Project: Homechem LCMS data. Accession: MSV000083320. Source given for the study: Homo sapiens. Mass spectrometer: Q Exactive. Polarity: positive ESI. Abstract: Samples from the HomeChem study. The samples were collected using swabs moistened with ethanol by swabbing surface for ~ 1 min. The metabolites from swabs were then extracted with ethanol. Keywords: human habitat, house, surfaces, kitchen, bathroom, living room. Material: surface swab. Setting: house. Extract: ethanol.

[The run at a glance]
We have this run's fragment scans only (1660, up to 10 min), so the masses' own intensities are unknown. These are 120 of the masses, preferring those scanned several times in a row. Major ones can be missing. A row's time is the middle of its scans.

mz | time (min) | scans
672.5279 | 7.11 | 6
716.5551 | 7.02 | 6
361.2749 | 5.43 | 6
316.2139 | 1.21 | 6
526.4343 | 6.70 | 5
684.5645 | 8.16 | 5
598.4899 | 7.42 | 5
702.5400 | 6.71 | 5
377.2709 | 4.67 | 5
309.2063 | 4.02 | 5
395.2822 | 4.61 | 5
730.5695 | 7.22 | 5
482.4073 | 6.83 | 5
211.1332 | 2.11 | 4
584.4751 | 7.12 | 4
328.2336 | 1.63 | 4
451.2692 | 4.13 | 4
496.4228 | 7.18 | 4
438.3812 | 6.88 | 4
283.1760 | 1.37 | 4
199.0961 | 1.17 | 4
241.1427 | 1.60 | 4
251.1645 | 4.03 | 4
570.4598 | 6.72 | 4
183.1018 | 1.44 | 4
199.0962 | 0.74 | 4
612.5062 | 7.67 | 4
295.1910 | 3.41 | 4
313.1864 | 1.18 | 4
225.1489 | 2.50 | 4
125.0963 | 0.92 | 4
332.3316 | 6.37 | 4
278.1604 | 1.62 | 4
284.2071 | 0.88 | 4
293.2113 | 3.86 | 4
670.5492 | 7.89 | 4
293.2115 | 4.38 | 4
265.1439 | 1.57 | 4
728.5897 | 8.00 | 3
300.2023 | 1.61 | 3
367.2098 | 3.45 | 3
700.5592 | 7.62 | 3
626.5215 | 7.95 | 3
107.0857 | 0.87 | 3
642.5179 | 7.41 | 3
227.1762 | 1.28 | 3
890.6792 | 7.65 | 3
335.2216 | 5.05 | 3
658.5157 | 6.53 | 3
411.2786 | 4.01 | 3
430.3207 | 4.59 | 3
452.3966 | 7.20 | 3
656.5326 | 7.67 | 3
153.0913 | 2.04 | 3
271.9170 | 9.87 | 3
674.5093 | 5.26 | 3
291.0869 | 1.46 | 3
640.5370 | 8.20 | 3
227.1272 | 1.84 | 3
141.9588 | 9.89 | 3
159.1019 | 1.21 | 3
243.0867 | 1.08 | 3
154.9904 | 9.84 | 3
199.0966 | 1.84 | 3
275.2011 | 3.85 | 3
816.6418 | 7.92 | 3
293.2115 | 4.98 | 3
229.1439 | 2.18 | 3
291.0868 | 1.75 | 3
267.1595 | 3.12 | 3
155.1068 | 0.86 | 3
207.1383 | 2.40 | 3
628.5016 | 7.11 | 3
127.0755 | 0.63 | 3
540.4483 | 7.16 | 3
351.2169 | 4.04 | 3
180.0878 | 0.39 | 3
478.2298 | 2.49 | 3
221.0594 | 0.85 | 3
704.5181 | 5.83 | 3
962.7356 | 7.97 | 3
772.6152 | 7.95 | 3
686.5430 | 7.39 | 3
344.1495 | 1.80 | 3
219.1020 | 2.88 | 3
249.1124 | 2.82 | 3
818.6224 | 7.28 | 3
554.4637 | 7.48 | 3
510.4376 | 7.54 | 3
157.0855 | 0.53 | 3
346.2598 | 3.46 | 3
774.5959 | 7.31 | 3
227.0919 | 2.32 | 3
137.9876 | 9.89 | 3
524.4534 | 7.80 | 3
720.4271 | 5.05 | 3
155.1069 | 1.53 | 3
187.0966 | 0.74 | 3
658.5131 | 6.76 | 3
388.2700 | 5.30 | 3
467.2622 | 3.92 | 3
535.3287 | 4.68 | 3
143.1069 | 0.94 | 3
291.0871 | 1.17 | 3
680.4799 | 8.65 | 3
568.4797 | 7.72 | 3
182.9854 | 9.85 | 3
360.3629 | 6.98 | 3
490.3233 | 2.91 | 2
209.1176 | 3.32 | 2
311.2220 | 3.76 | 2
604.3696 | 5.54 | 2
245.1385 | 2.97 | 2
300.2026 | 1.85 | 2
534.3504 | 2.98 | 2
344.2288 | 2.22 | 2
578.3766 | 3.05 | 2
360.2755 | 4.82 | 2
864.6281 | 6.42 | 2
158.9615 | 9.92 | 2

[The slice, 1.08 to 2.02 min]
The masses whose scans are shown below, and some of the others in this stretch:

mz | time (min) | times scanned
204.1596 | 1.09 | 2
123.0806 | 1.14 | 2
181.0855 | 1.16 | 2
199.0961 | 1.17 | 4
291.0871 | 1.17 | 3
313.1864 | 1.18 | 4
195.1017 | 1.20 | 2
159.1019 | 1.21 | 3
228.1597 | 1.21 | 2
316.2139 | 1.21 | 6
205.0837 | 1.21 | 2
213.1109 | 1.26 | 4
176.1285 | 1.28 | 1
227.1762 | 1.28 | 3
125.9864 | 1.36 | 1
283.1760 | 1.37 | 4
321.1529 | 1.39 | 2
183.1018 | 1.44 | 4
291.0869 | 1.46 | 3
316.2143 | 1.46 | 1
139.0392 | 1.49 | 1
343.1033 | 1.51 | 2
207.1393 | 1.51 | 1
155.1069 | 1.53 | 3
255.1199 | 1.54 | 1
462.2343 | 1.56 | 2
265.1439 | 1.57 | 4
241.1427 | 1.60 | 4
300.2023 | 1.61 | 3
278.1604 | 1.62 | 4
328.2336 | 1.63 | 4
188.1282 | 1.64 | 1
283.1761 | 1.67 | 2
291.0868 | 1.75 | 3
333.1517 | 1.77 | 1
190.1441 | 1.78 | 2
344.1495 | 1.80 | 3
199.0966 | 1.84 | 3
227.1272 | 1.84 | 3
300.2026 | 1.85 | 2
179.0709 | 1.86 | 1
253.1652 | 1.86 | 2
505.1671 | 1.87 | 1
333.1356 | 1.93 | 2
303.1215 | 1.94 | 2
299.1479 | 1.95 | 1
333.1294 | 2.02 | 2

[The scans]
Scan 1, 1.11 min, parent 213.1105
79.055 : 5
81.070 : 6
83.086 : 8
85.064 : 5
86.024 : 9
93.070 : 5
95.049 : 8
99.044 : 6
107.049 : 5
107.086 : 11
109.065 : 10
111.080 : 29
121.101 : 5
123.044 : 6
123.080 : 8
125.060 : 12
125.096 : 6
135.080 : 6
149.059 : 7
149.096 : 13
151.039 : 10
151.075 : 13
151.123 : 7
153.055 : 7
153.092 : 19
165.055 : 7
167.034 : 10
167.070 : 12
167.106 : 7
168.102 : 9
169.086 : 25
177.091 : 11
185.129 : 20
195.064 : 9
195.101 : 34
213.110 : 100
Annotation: Tentative composition C9H18NaO4+. A better scan would help confirm this.

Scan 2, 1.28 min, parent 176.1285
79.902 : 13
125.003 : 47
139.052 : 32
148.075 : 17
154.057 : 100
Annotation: Ion formula C8H18NO3+; adduct and structure open.

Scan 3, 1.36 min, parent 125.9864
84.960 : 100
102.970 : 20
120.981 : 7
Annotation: Probably not a sample metabolite as such: calcium adduct ion, CaC3H4NO2+. Confidence 0.65.

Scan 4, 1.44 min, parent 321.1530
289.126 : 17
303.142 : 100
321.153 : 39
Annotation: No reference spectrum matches. No formula scored well. Mass differences fit H2O to 303.142, CH4O to 289.126.

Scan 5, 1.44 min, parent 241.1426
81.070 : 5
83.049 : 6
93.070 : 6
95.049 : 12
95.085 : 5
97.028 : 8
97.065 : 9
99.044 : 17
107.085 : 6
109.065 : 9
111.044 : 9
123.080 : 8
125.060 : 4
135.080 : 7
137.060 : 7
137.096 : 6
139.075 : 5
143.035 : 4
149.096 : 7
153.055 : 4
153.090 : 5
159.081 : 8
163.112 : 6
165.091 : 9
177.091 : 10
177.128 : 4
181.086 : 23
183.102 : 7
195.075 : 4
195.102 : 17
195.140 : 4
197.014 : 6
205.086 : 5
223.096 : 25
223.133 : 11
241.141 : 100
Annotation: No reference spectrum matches. No formula scored well. Mass differences fit H2O to 223.133, CH2O2 + H2O to 177.128, C6H10O4 to 95.085. By mass alone: 165.091 C10H13O2+, 163.112 C11H15O+, 153.055 C8H9O3+, 149.096 C10H13O+, 137.096 C9H13O+, 135.080 C9H11O+, 125.060 C7H9O2+, 123.080 C8H11O+, 111.044 C6H7O2+, 109.065 C7H9O+, 107.085 C8H11+, 99.044 C5H7O2+, 97.065 C6H9O+, 97.028 C5H5O2+, 95.085 C7H11+, 95.049 C6H7O+, 93.070 C7H9+, 83.049 C5H7O+, 81.070 C6H9+.

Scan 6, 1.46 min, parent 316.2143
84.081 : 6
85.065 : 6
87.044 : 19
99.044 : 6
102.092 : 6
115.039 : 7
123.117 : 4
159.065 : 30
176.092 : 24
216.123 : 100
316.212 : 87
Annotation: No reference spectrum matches. No formula scored well. By mass alone: 115.039 C5H7O3+, 102.092 C5H12NO+, 99.044 C5H7O2+, 87.044 C4H7O2+, 85.065 C5H9O+, 84.081 C5H10N+.

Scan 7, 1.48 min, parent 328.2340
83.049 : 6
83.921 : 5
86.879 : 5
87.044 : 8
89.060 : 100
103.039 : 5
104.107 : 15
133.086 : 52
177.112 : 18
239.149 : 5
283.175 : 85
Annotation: Tentatively CCOCCOCCOCCOCCOCCOCCO (C14H30O7, [M+NH4]+). Confidence 0.62. Class: Organooxygen compounds.
Candidates for C14H30O7 [M+NH4]+, with the chance of each:
- CCOCCOCCOCCOCCOCCOCCO 0.62
- other 0.38
Fragment ions:
- 83.049: C5H7O+
- 87.044: C4H7O2+
- 89.060: C4H9O2+
- 103.039: C4H7O3+
- 133.086: C6H13O3+
- 177.112: C8H17O4+
- 239.149: C10H23O6+ (loss of C4H11NO)
- 283.175: C12H27O7+ (loss of C2H7N)

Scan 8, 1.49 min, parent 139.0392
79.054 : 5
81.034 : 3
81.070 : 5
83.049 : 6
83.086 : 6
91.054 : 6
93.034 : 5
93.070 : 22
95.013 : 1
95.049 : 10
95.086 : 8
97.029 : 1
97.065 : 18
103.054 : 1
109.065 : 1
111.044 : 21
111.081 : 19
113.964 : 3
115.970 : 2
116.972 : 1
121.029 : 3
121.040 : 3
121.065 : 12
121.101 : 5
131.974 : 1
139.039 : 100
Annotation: Ion formula C7H7O3+; adduct and structure open.

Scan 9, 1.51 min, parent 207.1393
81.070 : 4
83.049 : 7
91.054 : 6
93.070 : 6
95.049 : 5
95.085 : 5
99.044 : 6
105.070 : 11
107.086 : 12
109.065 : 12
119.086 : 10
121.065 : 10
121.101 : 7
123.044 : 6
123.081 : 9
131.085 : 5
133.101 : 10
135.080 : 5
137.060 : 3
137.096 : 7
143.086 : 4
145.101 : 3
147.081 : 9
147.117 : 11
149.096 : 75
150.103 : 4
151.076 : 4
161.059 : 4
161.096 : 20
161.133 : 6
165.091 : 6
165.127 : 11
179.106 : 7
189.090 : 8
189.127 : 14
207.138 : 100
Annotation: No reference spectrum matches. No formula scored well. Mass differences fit C2H6O to 161.096, C2H4O2 to 147.117. By mass alone: 165.127 C11H17O+, 161.133 C12H17+, 149.096 C10H13O+, 147.117 C11H15+, 137.096 C9H13O+, 135.080 C9H11O+, 133.101 C10H13+, 131.085 C10H11+, 123.081 C8H11O+, 123.044 C7H7O2+, 121.101 C9H13+, 121.065 C8H9O+, 119.086 C9H11+, 109.065 C7H9O+, 107.086 C8H11+, 105.070 C8H9+, 99.044 C5H7O2+, 95.085 C7H11+, 95.049 C6H7O+, 93.070 C7H9+, 91.054 C7H7+, 83.049 C5H7O+, 81.070 C6H9+.

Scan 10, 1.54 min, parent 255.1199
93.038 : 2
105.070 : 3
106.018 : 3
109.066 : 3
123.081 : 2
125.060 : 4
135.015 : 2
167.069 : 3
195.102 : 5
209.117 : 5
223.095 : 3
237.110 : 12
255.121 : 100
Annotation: Tentative composition C11H20NaO5+. A better scan would help confirm this. Confidence 0.79.
Fragment ions:
- 105.070: C8H9+
- 109.066: C7H9O+
- 123.081: C8H11O+
- 125.060: C7H9O2+
- 195.102: C11H15O3+
- 223.095: C10H16NaO4+ (loss of CH4O)
- 237.110: C11H18NaO4+ (loss of H2O)
- 255.121: precursor

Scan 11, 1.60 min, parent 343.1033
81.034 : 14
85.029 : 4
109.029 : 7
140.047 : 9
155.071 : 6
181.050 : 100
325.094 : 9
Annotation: [M+H-H2O]+ of C15H20O10; a weak lead is COc1cc(C(=O)OCC2OC(O)C(O)C(O)C2O)cc(OC)c1O or something close to it. Confidence 0.59. Class: Tannins.
Fragment ions:
- 81.034: C5H5O+
- 85.029: C4H5O2+
- 109.029: C6H5O2+
- 155.071: C8H11O3+
- 181.050: C9H9O4+

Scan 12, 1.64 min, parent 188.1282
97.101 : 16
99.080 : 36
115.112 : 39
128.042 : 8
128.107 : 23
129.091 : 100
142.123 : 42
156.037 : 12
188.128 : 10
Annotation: Tentatively 2-amino-4-oxononanoic acid, CCCCCC(=O)CC(N)C(=O)O (C9H17NO3, [M+H]+). Confidence 0.52.
Candidates for C9H17NO3 [M+H]+, with the chance of each:
- 2-amino-4-oxononanoic acid, CCCCCC(=O)CC(N)C(=O)O 0.52
- other 0.48
Fragment ions:
- 97.101: C7H13+ (loss of C2H5NO3)
- 99.080: C6H11O+ (loss of C3H7NO2)
- 115.112: C7H15O+ (loss of C2H3NO2)
- 128.107: C7H14NO+ (loss of C2H4O2)
- 129.091: C7H13O2+ (loss of C2H5NO)
- 142.123: C8H16NO+ (loss of CH2O2)
- 188.128: precursor

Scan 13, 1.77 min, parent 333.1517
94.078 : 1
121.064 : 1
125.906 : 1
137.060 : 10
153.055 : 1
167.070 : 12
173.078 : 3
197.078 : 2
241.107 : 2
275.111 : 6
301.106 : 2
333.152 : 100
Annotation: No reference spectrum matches. Candidate ion formulas, none certain: C13H26NaO8+, score 0.17; C19H25O3S+, score 0.10. By mass alone: 153.055 C8H9O3+, 137.060 C8H9O2+, 121.064 C8H9O+.

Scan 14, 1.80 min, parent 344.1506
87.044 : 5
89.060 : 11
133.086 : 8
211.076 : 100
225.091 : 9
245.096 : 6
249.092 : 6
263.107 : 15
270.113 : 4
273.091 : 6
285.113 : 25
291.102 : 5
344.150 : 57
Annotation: Tentative composition C19H22NO5+. Confidence 0.84.
Fragment ions:
- 87.044: C4H7O2+
- 211.076: C14H11O2+
- 225.091: C15H13O2+
- 245.096: C18H13O+
- 249.092: C17H13O2+
- 263.107: C18H15O2+
- 270.113: C16H16NO3+ (loss of C3H6O2)
- 273.091: C19H13O2+
- 285.113: C17H17O4+ (loss of C2H5NO)
- 291.102: C19H15O3+ (loss of 2 H2O + NH3)
- 344.150: precursor

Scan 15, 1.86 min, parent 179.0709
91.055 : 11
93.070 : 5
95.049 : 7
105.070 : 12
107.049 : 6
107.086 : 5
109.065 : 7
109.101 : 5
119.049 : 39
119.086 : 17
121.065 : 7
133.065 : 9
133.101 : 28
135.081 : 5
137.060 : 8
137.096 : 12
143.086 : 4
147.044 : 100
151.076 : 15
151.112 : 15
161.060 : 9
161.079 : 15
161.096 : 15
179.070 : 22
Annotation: [M+H]+ of C10H10O3; a weak lead is Methyl 4-hydroxycinnamate, COC(=O)C=Cc1ccc(O)cc1 or something close to it. Confidence 0.54.
Candidates for C10H10O3 [M+H]+, with the chance of each:
- Methyl 4-hydroxycinnamate, COC(=O)C=Cc1ccc(O)cc1 0.34
- Coniferyl aldehyde, COc1cc(C=CC=O)ccc1O 0.07
- other 0.59
Fragment ions:
- 91.055: C7H7+ (loss of C3H4O3)
- 93.070: C7H9+ (loss of C3H2O3)
- 95.049: C6H7O+ (loss of C4H4O2)
- 105.070: C8H9+ (loss of C2H2O3)
- 107.049: C7H7O+ (loss of C3H4O2)
- 107.086: C8H11+ (loss of C2O3)
- 109.065: C7H9O+ (loss of C3H2O2)
- 119.049: C8H7O+ (loss of C2H4O2)
- 121.065: C8H9O+ (loss of C2H2O2)
- 133.065: C9H9O+ (loss of CH2O2)
- 135.081: C9H11O+ (loss of CO2)
- 137.060: C8H9O2+ (loss of C2H2O)
- 147.044: C9H7O2+ (loss of CH4O)
- 151.076: C9H11O2+ (loss of CO)
- 161.060: C10H9O2+ (loss of H2O)
- 179.070: precursor

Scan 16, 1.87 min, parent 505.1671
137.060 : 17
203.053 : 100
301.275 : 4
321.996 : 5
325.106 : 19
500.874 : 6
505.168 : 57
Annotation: [M+Na]+ of C23H30O11; a weak lead is Hovetrichoside A, COc1cc(C(CO)C(OC2OC(CO)C(O)C(O)C2O)c2ccc(O)c(OC)c2)ccc1O or something close to it. Confidence 0.60. Class: Stilbenes.
Fragment ions:
- 137.060: C8H9O2+
- 203.053: C6H12NaO6+
- 325.106: C17H18NaO5+
- 505.168: precursor

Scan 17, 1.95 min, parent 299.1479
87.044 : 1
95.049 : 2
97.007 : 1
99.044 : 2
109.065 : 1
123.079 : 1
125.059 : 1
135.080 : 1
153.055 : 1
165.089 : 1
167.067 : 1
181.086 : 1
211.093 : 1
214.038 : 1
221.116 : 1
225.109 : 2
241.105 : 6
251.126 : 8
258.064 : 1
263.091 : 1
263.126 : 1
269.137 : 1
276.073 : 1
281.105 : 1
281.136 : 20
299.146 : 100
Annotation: C13H24NaO6+; most likely C13H24O6 as [M+Na]+. No structure assigned. Confidence 0.90.
Fragment ions:
- 87.044: C4H7O2+
- 95.049: C6H7O+
- 99.044: C5H7O2+
- 109.065: C7H9O+
- 125.059: C7H9O2+
- 135.080: C9H11O+
- 153.055: C8H9O3+
- 165.089: C8H14NaO2+
- 181.086: C10H13O3+
- 221.116: C11H18NaO3+ (loss of C2H6O3)
- 241.105: C10H18NaO5+ (loss of C3H6O)
- 251.126: C12H20NaO4+ (loss of CH4O2)
- 281.136: C13H22NaO5+ (loss of H2O)
- 299.146: precursor

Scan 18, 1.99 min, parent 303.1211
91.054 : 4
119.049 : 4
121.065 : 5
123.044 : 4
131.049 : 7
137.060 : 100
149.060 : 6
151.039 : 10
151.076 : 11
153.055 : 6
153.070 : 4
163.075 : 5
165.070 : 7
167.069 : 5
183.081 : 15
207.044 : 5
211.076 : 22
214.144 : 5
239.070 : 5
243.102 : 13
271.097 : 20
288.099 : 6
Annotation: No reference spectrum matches. No formula scored well. By mass alone: 165.070 C13H9+, 153.055 C8H9O3+, 151.076 C9H11O2+, 137.060 C8H9O2+, 121.065 C8H9O+.

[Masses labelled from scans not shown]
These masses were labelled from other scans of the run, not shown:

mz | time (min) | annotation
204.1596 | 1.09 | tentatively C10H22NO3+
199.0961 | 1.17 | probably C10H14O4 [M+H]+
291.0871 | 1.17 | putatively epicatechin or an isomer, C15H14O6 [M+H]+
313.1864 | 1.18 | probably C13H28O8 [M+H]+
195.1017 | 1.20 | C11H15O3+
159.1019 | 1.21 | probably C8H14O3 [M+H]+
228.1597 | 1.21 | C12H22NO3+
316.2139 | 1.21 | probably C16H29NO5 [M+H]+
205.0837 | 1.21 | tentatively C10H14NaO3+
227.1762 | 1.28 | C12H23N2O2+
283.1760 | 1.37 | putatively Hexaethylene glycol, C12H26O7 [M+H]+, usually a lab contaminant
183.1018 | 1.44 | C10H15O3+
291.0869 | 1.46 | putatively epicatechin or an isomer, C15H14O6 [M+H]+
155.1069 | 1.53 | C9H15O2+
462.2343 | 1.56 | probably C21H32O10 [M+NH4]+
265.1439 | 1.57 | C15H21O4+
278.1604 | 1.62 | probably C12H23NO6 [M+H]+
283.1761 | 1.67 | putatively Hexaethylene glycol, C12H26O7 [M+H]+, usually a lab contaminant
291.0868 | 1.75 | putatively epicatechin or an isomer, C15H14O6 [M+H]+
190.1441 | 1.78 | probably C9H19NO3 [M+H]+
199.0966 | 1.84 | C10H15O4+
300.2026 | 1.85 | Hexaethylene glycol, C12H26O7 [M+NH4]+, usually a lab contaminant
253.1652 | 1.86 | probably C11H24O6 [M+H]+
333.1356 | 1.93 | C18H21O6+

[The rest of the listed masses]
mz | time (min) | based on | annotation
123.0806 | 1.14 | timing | probably [M+H-2H2O]+ of the molecule that gives 159.1019 (C8H14O3)
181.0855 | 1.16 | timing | probably [M+H-H2O]+ of the molecule that gives 199.0961 (C10H14O4)
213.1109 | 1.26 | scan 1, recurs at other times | tentatively C9H18NaO4+ (perhaps background, or a peak's tail)
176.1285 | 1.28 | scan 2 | probably C8H18NO3+
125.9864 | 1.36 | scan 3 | probably a calcium adduct ion
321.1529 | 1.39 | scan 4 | not assigned
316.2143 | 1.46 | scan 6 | not assigned
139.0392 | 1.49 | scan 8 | probably C7H7O3+
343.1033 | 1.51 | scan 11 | tentatively COc1cc(C(=O)OCC2OC(O)C(O)C(O)C2O)cc(OC)c1O or an isomer, C15H20O10 [M+H-H2O]+
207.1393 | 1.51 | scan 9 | not assigned
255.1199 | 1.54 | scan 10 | tentatively C11H20NaO5+
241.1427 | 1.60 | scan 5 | not assigned
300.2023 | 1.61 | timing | probably [M+NH4]+ of the molecule that gives 283.1761 (putatively Hexaethylene glycol), usually a lab contaminant
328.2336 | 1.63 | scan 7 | tentatively CCOCCOCCOCCOCCOCCOCCO, C14H30O7 [M+NH4]+, usually a lab contaminant
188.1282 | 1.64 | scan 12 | tentatively 2-amino-4-oxononanoic acid, C9H17NO3 [M+H]+
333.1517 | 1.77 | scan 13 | not assigned
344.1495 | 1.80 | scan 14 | tentatively C19H22NO5+
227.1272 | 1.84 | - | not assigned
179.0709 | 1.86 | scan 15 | tentatively Methyl 4-hydroxycinnamate or an isomer, C10H10O3 [M+H]+
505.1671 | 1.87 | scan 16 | tentatively Hovetrichoside A or an isomer, C23H30O11 [M+Na]+
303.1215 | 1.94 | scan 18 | not assigned
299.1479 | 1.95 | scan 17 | probably C13H24O6 [M+Na]+
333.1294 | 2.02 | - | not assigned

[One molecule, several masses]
- At 1.17 min, 2 masses probably come from one molecule, C10H14O4: 199.0961 [M+H]+ and 181.0855 [M+H-H2O]+.
- At 1.21 min, 2 masses probably come from one molecule, C8H14O3: 159.1019 [M+H]+ and 123.0806 [M+H-2H2O]+.
- At 1.67 min, 2 masses probably come from one molecule, putatively Hexaethylene glycol (C12H26O7), usually a lab contaminant: 283.1761 [M+H]+ and 300.2023 [M+NH4]+.